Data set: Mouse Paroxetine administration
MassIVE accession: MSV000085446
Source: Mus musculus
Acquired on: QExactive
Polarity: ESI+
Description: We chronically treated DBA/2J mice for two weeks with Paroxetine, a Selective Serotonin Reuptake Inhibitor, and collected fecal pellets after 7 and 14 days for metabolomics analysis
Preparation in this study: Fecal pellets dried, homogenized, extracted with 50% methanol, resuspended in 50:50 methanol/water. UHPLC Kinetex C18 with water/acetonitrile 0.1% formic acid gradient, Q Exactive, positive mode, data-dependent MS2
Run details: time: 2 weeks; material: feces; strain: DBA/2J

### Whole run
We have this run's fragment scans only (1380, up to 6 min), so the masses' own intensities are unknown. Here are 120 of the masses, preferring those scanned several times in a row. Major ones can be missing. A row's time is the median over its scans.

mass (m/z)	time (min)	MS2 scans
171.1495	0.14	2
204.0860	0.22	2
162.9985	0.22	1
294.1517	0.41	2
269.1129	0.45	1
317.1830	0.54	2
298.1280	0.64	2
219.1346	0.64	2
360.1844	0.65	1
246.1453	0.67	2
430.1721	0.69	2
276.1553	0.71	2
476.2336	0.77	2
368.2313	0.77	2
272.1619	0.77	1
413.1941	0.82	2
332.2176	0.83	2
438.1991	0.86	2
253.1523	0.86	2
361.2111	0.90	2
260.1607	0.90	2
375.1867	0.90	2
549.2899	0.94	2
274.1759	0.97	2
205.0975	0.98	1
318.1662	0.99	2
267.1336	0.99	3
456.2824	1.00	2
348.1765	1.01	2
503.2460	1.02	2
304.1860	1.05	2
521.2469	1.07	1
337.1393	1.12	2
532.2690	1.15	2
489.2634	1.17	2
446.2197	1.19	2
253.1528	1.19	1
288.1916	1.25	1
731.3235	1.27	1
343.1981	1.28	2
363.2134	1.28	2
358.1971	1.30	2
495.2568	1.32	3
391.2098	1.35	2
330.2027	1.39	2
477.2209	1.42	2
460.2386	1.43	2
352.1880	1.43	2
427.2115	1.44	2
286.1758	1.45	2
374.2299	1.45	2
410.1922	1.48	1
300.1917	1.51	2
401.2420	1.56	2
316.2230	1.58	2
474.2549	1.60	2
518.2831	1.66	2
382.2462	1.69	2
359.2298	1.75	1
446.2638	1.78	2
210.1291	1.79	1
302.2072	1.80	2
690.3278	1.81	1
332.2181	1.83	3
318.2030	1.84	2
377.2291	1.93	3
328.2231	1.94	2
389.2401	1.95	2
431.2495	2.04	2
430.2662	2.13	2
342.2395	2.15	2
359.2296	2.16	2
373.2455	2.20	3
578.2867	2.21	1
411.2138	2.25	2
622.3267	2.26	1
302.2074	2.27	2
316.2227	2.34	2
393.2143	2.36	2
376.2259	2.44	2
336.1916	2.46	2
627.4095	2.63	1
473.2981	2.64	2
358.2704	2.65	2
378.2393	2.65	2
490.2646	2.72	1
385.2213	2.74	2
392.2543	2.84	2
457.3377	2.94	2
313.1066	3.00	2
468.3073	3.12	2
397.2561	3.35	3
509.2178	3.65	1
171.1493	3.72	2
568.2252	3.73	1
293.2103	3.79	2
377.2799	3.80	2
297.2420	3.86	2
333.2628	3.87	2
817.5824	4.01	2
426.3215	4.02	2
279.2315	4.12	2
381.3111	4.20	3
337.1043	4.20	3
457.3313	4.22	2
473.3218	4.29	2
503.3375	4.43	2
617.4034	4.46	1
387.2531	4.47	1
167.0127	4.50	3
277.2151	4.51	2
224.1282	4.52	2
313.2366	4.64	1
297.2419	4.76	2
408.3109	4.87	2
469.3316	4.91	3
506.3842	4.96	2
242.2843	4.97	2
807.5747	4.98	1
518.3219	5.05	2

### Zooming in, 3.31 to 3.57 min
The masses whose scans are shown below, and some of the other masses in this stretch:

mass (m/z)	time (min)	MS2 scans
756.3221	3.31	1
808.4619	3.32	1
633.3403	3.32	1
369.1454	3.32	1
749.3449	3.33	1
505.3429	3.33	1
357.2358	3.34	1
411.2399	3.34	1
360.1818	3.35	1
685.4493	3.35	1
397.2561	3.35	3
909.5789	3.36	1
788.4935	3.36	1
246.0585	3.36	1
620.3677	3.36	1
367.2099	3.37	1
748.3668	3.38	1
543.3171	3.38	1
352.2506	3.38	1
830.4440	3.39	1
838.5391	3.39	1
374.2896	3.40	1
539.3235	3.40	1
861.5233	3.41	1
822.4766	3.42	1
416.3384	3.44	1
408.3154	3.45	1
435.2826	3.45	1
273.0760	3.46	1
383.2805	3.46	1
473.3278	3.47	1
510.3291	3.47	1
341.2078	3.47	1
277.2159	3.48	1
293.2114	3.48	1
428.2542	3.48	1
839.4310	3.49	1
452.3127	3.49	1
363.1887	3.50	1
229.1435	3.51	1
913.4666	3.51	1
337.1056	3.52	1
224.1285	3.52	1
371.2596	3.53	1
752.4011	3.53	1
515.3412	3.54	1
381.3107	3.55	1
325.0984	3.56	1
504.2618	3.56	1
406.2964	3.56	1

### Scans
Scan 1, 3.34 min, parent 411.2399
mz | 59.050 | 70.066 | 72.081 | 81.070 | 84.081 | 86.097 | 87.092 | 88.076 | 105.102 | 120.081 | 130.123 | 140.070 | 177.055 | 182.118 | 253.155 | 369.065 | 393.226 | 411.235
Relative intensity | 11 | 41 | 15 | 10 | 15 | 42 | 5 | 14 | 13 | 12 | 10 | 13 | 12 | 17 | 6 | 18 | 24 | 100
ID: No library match. No confident formula. Fragments with one fitting formula: 105.102 C4H13N2O+, 88.076 C4H10NO+, 87.092 C4H11N2+, 86.097 C5H12N+, 84.081 C5H10N+, 81.070 C6H9+, 72.081 C4H10N+, 70.066 C4H8N+, 59.050 C3H7O+.

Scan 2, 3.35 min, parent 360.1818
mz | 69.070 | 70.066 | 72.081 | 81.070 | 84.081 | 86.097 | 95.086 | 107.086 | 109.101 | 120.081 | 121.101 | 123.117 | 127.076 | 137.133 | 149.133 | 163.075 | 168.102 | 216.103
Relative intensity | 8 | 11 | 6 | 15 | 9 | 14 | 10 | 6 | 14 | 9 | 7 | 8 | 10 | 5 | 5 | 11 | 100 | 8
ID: Best ion formula, uncertain: C20H26NO5+. (p = 0.90). Likely class: Benzene and substituted derivatives. A better scan would help confirm this.
Annotated peaks: 216.103: C13H14NO2+; 168.102: C9H14NO2+; 163.075: C10H11O2+; 149.133: C11H17+; 137.133: C10H17+; 127.076: C7H11O2+; 123.117: C9H15+; 121.101: C9H13+; 109.101: C8H13+; 107.086: C8H11+; 95.086: C7H11+; 81.070: C6H9+; 69.070: C5H9+

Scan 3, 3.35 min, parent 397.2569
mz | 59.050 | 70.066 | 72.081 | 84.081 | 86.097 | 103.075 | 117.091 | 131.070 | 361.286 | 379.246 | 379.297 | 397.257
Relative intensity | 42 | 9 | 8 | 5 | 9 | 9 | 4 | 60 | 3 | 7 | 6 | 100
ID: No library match. No confident formula. Precursor loses H2O to 379.246. Fragments with one fitting formula: 86.097 C5H12N+, 84.081 C5H10N+, 72.081 C4H10N+, 70.066 C4H8N+, 59.050 C3H7O+.

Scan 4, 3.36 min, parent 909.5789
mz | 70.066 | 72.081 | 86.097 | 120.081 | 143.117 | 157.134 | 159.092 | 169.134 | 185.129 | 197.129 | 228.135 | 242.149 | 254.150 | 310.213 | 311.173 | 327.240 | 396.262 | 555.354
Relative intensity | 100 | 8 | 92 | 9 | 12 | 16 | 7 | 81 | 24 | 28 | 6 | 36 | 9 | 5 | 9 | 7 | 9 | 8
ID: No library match. No confident formula. Fragments with one fitting formula: 159.092 C10H11N2+, 86.097 C5H12N+, 72.081 C4H10N+, 70.066 C4H8N+.

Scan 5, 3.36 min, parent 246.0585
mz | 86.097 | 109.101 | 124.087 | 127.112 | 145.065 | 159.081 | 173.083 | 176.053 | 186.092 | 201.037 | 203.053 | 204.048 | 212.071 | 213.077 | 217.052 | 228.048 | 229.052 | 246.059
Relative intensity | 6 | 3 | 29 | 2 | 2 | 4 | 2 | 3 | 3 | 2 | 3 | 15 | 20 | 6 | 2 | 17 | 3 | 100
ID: Likely formula C13H11NO2S ([M+H]+, ion C13H12NO2S+). (p = 0.97).
Annotated peaks: 246.059: C13H12NO2S+ precursor; 228.048: C13H10NOS+; 212.071: C13H10NO2+; 204.048: C11H10NOS+; 203.053: C12H11OS+; 201.037: C12H9OS+; 186.092: C12H12NO+; 176.053: C10H10NS+; 159.081: C11H11O+; 145.065: C10H9O+

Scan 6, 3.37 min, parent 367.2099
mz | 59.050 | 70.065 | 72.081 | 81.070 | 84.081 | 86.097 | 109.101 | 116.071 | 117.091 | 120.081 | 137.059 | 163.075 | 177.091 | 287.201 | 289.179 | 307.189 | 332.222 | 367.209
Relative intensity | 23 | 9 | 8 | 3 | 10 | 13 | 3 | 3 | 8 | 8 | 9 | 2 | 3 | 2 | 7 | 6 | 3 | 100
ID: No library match. No confident formula. Precursor loses C2H4O2 to 307.189. Fragments with one fitting formula: 116.071 C5H10NO2+, 109.101 C8H13+, 86.097 C5H12N+, 84.081 C5H10N+, 81.070 C6H9+, 72.081 C4H10N+, 70.065 C4H8N+, 59.050 C3H7O+.

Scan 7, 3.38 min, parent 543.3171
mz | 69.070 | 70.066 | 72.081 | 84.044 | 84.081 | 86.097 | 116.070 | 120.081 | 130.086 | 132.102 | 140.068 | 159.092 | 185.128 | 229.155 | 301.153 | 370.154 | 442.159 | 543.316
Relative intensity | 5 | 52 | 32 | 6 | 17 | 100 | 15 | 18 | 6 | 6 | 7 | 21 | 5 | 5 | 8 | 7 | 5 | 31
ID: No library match. No confident formula. Fragments with one fitting formula: 159.092 C10H11N2+, 116.070 C5H10NO2+, 86.097 C5H12N+, 84.081 C5H10N+, 84.044 C4H6NO+, 72.081 C4H10N+, 70.066 C4H8N+.

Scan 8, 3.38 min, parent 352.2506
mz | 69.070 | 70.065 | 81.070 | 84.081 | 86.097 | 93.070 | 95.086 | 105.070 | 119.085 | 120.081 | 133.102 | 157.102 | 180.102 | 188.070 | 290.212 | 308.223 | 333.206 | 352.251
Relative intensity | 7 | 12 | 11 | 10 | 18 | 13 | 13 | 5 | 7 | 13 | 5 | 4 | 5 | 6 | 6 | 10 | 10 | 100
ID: Best ion formula, uncertain: C20H34NO4+. (p = 0.77).
Annotated peaks: 352.251: C20H34NO4+ precursor; 308.223: C18H30NO3+; 290.212: C18H28NO2+; 188.070: C11H10NO2+; 180.102: C10H14NO2+; 157.102: C12H13+; 133.102: C10H13+; 119.085: C9H11+; 105.070: C8H9+; 95.086: C7H11+; 93.070: C7H9+; 86.097: C5H12N+; 84.081: C5H10N+; 81.070: C6H9+; 70.065: C4H8N+; 69.070: C5H9+

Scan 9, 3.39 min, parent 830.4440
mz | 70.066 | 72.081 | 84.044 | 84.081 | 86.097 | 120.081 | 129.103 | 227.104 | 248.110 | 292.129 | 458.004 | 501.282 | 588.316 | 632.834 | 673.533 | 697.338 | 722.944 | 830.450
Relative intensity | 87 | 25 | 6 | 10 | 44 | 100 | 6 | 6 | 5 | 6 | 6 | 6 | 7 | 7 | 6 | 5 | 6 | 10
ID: Best ion formula, uncertain: C44H60N7O9+. (p = 0.76).
Annotated peaks: 830.450: C44H60N7O9+ precursor; 292.129: C14H18N3O4+; 129.103: C6H13N2O+; 86.097: C5H12N+; 84.081: C5H10N+; 84.044: C4H6NO+; 72.081: C4H10N+; 70.066: C4H8N+

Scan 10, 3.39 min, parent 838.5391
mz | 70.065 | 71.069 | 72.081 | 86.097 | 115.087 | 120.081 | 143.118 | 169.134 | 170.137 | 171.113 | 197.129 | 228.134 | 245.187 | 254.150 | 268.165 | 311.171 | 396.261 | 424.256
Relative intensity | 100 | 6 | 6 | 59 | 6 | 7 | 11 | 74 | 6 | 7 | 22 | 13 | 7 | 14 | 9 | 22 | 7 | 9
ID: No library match. No confident formula. Fragments with one fitting formula: 115.087 C5H11N2O+, 86.097 C5H12N+, 72.081 C4H10N+, 70.065 C4H8N+.

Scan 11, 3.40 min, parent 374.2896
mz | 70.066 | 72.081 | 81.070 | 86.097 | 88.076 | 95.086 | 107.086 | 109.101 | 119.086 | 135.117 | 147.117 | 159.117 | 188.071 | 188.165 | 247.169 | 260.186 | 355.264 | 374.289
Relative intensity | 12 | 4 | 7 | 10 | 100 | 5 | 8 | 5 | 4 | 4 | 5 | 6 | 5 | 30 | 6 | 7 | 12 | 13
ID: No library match. Tentative formulas, best first: C20H40NO5+ 0.57. If C20H40NO5+: assigned ions: 260.186 C13H26NO4+, 188.165 C10H22NO2+, 159.117 C12H15+, 147.117 C11H15+, 135.117 C10H15+, 119.086 C9H11+, 109.101 C8H13+, 107.086 C8H11+, 95.086 C7H11+, 81.070 C6H9+.

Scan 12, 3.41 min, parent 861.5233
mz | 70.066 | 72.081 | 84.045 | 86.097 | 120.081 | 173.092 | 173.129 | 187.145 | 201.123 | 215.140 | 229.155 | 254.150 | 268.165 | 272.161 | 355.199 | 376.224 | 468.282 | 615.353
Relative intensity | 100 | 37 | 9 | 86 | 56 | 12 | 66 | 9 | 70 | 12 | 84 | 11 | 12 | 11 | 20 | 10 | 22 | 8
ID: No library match. No confident formula. Fragments with one fitting formula: 86.097 C5H12N+, 84.045 C4H6NO+, 72.081 C4H10N+, 70.066 C4H8N+.

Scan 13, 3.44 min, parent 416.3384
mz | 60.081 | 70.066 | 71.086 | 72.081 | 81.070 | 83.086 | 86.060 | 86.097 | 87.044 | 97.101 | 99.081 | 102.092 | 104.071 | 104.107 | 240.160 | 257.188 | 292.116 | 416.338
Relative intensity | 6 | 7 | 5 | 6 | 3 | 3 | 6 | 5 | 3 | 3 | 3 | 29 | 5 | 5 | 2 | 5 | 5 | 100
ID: Best ion formula, uncertain: C23H46NO5+. A better scan would help confirm this. (p = 0.80).
Annotated peaks: 416.338: C23H46NO5+ precursor; 104.107: C5H14NO+; 104.071: C4H10NO2+; 102.092: C5H12NO+; 99.081: C6H11O+; 97.101: C7H13+; 87.044: C4H7O2+; 86.097: C5H12N+; 86.060: C4H8NO+; 83.086: C6H11+; 81.070: C6H9+; 72.081: C4H10N+; 71.086: C5H11+; 70.066: C4H8N+; 60.081: C3H10N+

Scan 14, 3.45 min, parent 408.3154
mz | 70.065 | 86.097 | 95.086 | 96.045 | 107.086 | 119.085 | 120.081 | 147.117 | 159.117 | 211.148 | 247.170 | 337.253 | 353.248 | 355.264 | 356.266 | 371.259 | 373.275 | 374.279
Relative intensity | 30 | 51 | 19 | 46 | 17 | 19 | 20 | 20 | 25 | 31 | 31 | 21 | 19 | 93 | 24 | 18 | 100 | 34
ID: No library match. No confident formula. Fragments with one fitting formula: 159.117 C12H15+, 147.117 C11H15+, 119.085 C9H11+, 107.086 C8H11+, 95.086 C7H11+, 86.097 C5H12N+, 70.065 C4H8N+.

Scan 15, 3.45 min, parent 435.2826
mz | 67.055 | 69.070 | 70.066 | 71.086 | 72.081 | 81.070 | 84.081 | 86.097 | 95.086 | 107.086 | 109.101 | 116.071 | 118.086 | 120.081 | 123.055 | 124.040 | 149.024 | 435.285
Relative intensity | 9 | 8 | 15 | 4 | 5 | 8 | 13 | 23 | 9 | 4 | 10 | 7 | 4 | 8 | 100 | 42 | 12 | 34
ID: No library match. No confident formula. Fragments with one fitting formula: 116.071 C5H10NO2+, 109.101 C8H13+, 95.086 C7H11+, 86.097 C5H12N+, 84.081 C5H10N+, 81.070 C6H9+, 70.066 C4H8N+, 69.070 C5H9+, 67.055 C5H7+.

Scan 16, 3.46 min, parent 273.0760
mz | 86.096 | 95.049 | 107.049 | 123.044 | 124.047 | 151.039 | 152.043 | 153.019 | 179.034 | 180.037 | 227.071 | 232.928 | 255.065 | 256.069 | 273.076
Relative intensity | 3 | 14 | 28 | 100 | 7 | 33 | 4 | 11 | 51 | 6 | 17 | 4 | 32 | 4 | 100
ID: Tentatively BIDD:ER0071, O=C1c2c(O)cc(O)cc2OCC1c1ccc(O)cc1 (C15H12O5, [M+H]+). (p = 0.53). Likely class: Isoflavonoids.
Annotated peaks: 273.076: C15H13O5+ precursor; 255.065: C15H11O4+; 227.071: C14H11O3+; 179.034: C9H7O4+; 153.019: C7H5O4+; 151.039: C8H7O3+; 123.044: C7H7O2+; 107.049: C7H7O+; 95.049: C6H7O+
Possible structures for C15H12O5 [M+H]+ (probability): BIDD:ER0071, O=C1c2c(O)cc(O)cc2OCC1c1ccc(O)cc1 0.53; 6-Hydroxydihydrodaidzein, O=C1c2cc(O)c(O)cc2OCC1c1ccc(O)cc1 0.18; 8-Hydroxydihydrodaidzein, O=C1c2ccc(O)c(O)c2OCC1c1ccc(O)cc1 0.05; 7,8-dihydroxy-3-(4-hydroxyphenyl)-3,4-dihydrochromen-2-one, O=C1Oc2c(ccc(O)c2O)CC1c1ccc(O)cc1 0.04; not listed 0.20

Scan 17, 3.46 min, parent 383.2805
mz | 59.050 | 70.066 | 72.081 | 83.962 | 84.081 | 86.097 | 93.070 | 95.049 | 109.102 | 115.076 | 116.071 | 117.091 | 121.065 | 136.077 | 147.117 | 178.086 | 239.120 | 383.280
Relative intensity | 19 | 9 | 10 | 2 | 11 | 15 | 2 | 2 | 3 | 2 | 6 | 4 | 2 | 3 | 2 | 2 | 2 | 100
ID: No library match. No confident formula. Fragments with one fitting formula: 147.117 C11H15+, 136.077 C8H10NO+, 116.071 C5H10NO2+, 115.076 C6H11O2+, 109.102 C8H13+, 93.070 C7H9+, 86.097 C5H12N+, 84.081 C5H10N+, 72.081 C4H10N+, 70.066 C4H8N+, 59.050 C3H7O+.

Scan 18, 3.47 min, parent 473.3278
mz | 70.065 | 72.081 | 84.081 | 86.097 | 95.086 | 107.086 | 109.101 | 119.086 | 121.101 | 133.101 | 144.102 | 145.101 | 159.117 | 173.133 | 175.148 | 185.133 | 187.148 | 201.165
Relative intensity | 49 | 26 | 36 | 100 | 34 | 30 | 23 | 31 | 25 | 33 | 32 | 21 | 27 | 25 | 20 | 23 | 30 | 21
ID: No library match. No confident formula. Fragments with one fitting formula: 173.133 C13H17+, 159.117 C12H15+, 145.101 C11H13+, 133.101 C10H13+, 121.101 C9H13+, 119.086 C9H11+, 109.101 C8H13+, 107.086 C8H11+, 95.086 C7H11+, 86.097 C5H12N+, 84.081 C5H10N+, 72.081 C4H10N+, 70.065 C4H8N+.

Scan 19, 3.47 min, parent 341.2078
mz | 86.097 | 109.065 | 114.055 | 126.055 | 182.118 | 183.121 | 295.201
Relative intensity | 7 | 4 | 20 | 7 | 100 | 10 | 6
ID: Likely formula C17H28N2O5 ([M+H]+, ion C17H29N2O5+). (p = 0.82). Likely class: Carboxylic acids and derivatives. A better scan would help confirm this.
Annotated peaks: 295.201: C16H27N2O3+; 182.118: C10H16NO2+; 126.055: C6H8NO2+; 114.055: C5H8NO2+; 86.097: C5H12N+

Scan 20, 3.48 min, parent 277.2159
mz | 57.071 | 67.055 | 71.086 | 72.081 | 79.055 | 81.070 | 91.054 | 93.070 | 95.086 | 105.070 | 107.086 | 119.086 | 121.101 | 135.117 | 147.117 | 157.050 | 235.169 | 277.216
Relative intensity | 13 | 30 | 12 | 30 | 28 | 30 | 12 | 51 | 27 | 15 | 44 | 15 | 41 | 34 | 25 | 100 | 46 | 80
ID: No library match. No confident formula. Precursor loses C3H6 to 235.169. Fragments with one fitting formula: 147.117 C11H15+, 135.117 C10H15+, 121.101 C9H13+, 119.086 C9H11+, 107.086 C8H11+, 105.070 C8H9+, 95.086 C7H11+, 93.070 C7H9+, 91.054 C7H7+, 81.070 C6H9+, 79.055 C6H7+, 72.081 C4H10N+, 71.086 C5H11+, 67.055 C5H7+, 57.071 C4H9+.

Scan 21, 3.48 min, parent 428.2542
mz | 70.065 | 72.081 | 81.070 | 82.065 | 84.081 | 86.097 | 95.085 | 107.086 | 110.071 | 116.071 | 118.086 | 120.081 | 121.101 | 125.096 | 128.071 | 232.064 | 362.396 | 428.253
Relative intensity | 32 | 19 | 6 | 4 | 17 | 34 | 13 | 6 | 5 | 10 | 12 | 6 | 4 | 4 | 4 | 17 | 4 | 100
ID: Best ion formula, uncertain: C24H34N3O4+. Another ion of the same compound would help confirm this. (p = 0.53).
Annotated peaks: 428.253: C24H34N3O4+ precursor; 232.064: C15H8N2O+•; 128.071: C6H10NO2+; 125.096: C8H13O+; 121.101: C9H13+; 118.086: C5H12NO2+; 116.071: C5H10NO2+; 110.071: C5H8N3+; 107.086: C8H11+; 95.085: C7H11+; 86.097: C5H12N+; 84.081: C5H10N+; 82.065: C5H8N+; 81.070: C6H9+; 72.081: C4H10N+; 70.065: C4H8N+

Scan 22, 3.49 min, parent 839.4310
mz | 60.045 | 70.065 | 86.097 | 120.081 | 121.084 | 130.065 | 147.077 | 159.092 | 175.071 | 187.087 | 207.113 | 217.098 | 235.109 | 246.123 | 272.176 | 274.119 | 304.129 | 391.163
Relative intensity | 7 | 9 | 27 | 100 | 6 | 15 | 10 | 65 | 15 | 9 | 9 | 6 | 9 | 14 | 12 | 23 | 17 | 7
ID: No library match. No confident formula. Fragments with one fitting formula: 159.092 C10H11N2+, 130.065 C9H8N+, 86.097 C5H12N+, 70.065 C4H8N+, 60.045 C2H6NO+.

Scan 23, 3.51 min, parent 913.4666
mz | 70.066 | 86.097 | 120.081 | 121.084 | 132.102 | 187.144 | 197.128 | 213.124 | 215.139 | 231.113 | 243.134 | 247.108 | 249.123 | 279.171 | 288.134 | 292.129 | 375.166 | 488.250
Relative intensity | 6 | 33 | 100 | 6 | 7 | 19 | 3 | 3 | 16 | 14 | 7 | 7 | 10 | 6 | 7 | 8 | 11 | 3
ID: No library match. No confident formula. Fragments with one fitting formula: 86.097 C5H12N+, 70.066 C4H8N+.

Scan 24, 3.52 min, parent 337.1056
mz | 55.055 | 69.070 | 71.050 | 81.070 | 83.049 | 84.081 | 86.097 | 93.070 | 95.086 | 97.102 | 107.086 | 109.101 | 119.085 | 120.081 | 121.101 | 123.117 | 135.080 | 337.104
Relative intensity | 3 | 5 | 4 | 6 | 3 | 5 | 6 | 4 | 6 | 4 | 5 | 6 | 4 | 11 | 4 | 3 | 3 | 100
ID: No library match. Tentative formulas, best first: C12H21N2O7S+ 0.21. Fragments with one fitting formula: 123.117 C9H15+, 121.101 C9H13+, 119.085 C9H11+, 109.101 C8H13+, 107.086 C8H11+, 97.102 C7H13+, 95.086 C7H11+, 93.070 C7H9+, 86.097 C5H12N+, 84.081 C5H10N+, 81.070 C6H9+, 71.050 C4H7O+, 69.070 C5H9+, 55.055 C4H7+.

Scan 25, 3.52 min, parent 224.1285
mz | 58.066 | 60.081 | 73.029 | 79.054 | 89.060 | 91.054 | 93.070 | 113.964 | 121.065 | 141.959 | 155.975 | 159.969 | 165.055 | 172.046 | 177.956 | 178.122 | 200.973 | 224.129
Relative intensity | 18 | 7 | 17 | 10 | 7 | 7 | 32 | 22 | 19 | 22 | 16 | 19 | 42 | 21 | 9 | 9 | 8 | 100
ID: Best ion formula, uncertain: C12H18NO3+. (p = 0.85).
Annotated peaks: 224.129: C12H18NO3+ precursor; 178.122: C11H16NO+; 165.055: C9H9O3+; 121.065: C8H9O+; 93.070: C7H9+; 91.054: C7H7+; 79.054: C6H7+; 73.029: C3H5O2+; 60.081: C3H10N+; 58.066: C3H8N+

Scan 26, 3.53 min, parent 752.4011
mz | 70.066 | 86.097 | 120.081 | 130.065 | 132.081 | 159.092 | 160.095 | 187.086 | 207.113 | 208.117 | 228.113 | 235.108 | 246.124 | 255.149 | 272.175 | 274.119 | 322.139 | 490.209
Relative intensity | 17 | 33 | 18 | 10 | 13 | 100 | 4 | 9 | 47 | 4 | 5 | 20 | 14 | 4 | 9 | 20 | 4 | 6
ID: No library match. No confident formula. Fragments with one fitting formula: 159.092 C10H11N2+, 132.081 C9H10N+, 130.065 C9H8N+, 86.097 C5H12N+, 70.066 C4H8N+.

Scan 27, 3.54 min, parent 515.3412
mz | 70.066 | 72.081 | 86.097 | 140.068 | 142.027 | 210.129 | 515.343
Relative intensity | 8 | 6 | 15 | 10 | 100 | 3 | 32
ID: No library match. No confident formula. Fragments with one fitting formula: 86.097 C5H12N+, 72.081 C4H10N+, 70.066 C4H8N+.

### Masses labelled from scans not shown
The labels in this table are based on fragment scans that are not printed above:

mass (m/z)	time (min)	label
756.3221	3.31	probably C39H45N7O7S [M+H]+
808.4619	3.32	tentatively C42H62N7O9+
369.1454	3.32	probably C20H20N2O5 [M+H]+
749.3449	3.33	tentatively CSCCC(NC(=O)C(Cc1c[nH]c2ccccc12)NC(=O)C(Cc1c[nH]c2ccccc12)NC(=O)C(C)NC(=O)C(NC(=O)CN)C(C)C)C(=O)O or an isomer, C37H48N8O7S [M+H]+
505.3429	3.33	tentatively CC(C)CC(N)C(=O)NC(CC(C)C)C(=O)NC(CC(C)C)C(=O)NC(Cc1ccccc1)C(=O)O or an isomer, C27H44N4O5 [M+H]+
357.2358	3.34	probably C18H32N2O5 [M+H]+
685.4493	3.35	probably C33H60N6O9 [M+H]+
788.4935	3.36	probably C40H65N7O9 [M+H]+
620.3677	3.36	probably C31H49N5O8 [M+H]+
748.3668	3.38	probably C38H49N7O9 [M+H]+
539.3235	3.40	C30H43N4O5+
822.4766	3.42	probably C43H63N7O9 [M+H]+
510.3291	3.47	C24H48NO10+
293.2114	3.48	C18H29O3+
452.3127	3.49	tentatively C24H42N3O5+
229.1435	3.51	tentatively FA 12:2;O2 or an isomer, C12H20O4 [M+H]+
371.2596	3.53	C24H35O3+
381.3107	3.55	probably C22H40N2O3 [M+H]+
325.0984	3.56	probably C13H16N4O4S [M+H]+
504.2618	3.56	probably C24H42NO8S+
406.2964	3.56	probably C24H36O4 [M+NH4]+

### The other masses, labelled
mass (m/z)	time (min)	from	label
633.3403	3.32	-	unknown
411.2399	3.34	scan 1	unknown
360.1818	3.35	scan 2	tentatively C20H26NO5+
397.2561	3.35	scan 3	unknown
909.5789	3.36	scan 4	unknown
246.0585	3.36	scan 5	probably C13H11NO2S [M+H]+
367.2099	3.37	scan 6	unknown
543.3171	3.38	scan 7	unknown
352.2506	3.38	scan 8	tentatively C20H34NO4+
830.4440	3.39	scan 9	tentatively C44H60N7O9+
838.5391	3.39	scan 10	unknown
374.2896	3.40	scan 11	unknown
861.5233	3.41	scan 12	unknown
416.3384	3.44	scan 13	tentatively C23H46NO5+
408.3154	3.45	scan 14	unknown
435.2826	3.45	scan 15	unknown
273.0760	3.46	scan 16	tentatively BIDD:ER0071, C15H12O5 [M+H]+
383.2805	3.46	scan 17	unknown
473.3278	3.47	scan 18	unknown
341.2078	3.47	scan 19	probably C17H28N2O5 [M+H]+
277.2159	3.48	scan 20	unknown
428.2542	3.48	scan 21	tentatively C24H34N3O4+
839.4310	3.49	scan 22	unknown
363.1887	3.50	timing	probably [M+Na]+ of the molecule that gives 341.2078 (C17H28N2O5)
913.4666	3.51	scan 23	unknown
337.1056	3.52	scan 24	unknown
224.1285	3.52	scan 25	tentatively C12H18NO3+
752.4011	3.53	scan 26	unknown
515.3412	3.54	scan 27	unknown

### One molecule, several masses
- At 3.47 min, 2 masses probably come from one molecule, C17H28N2O5: 341.2078 [M+H]+ and 363.1887 [M+Na]+.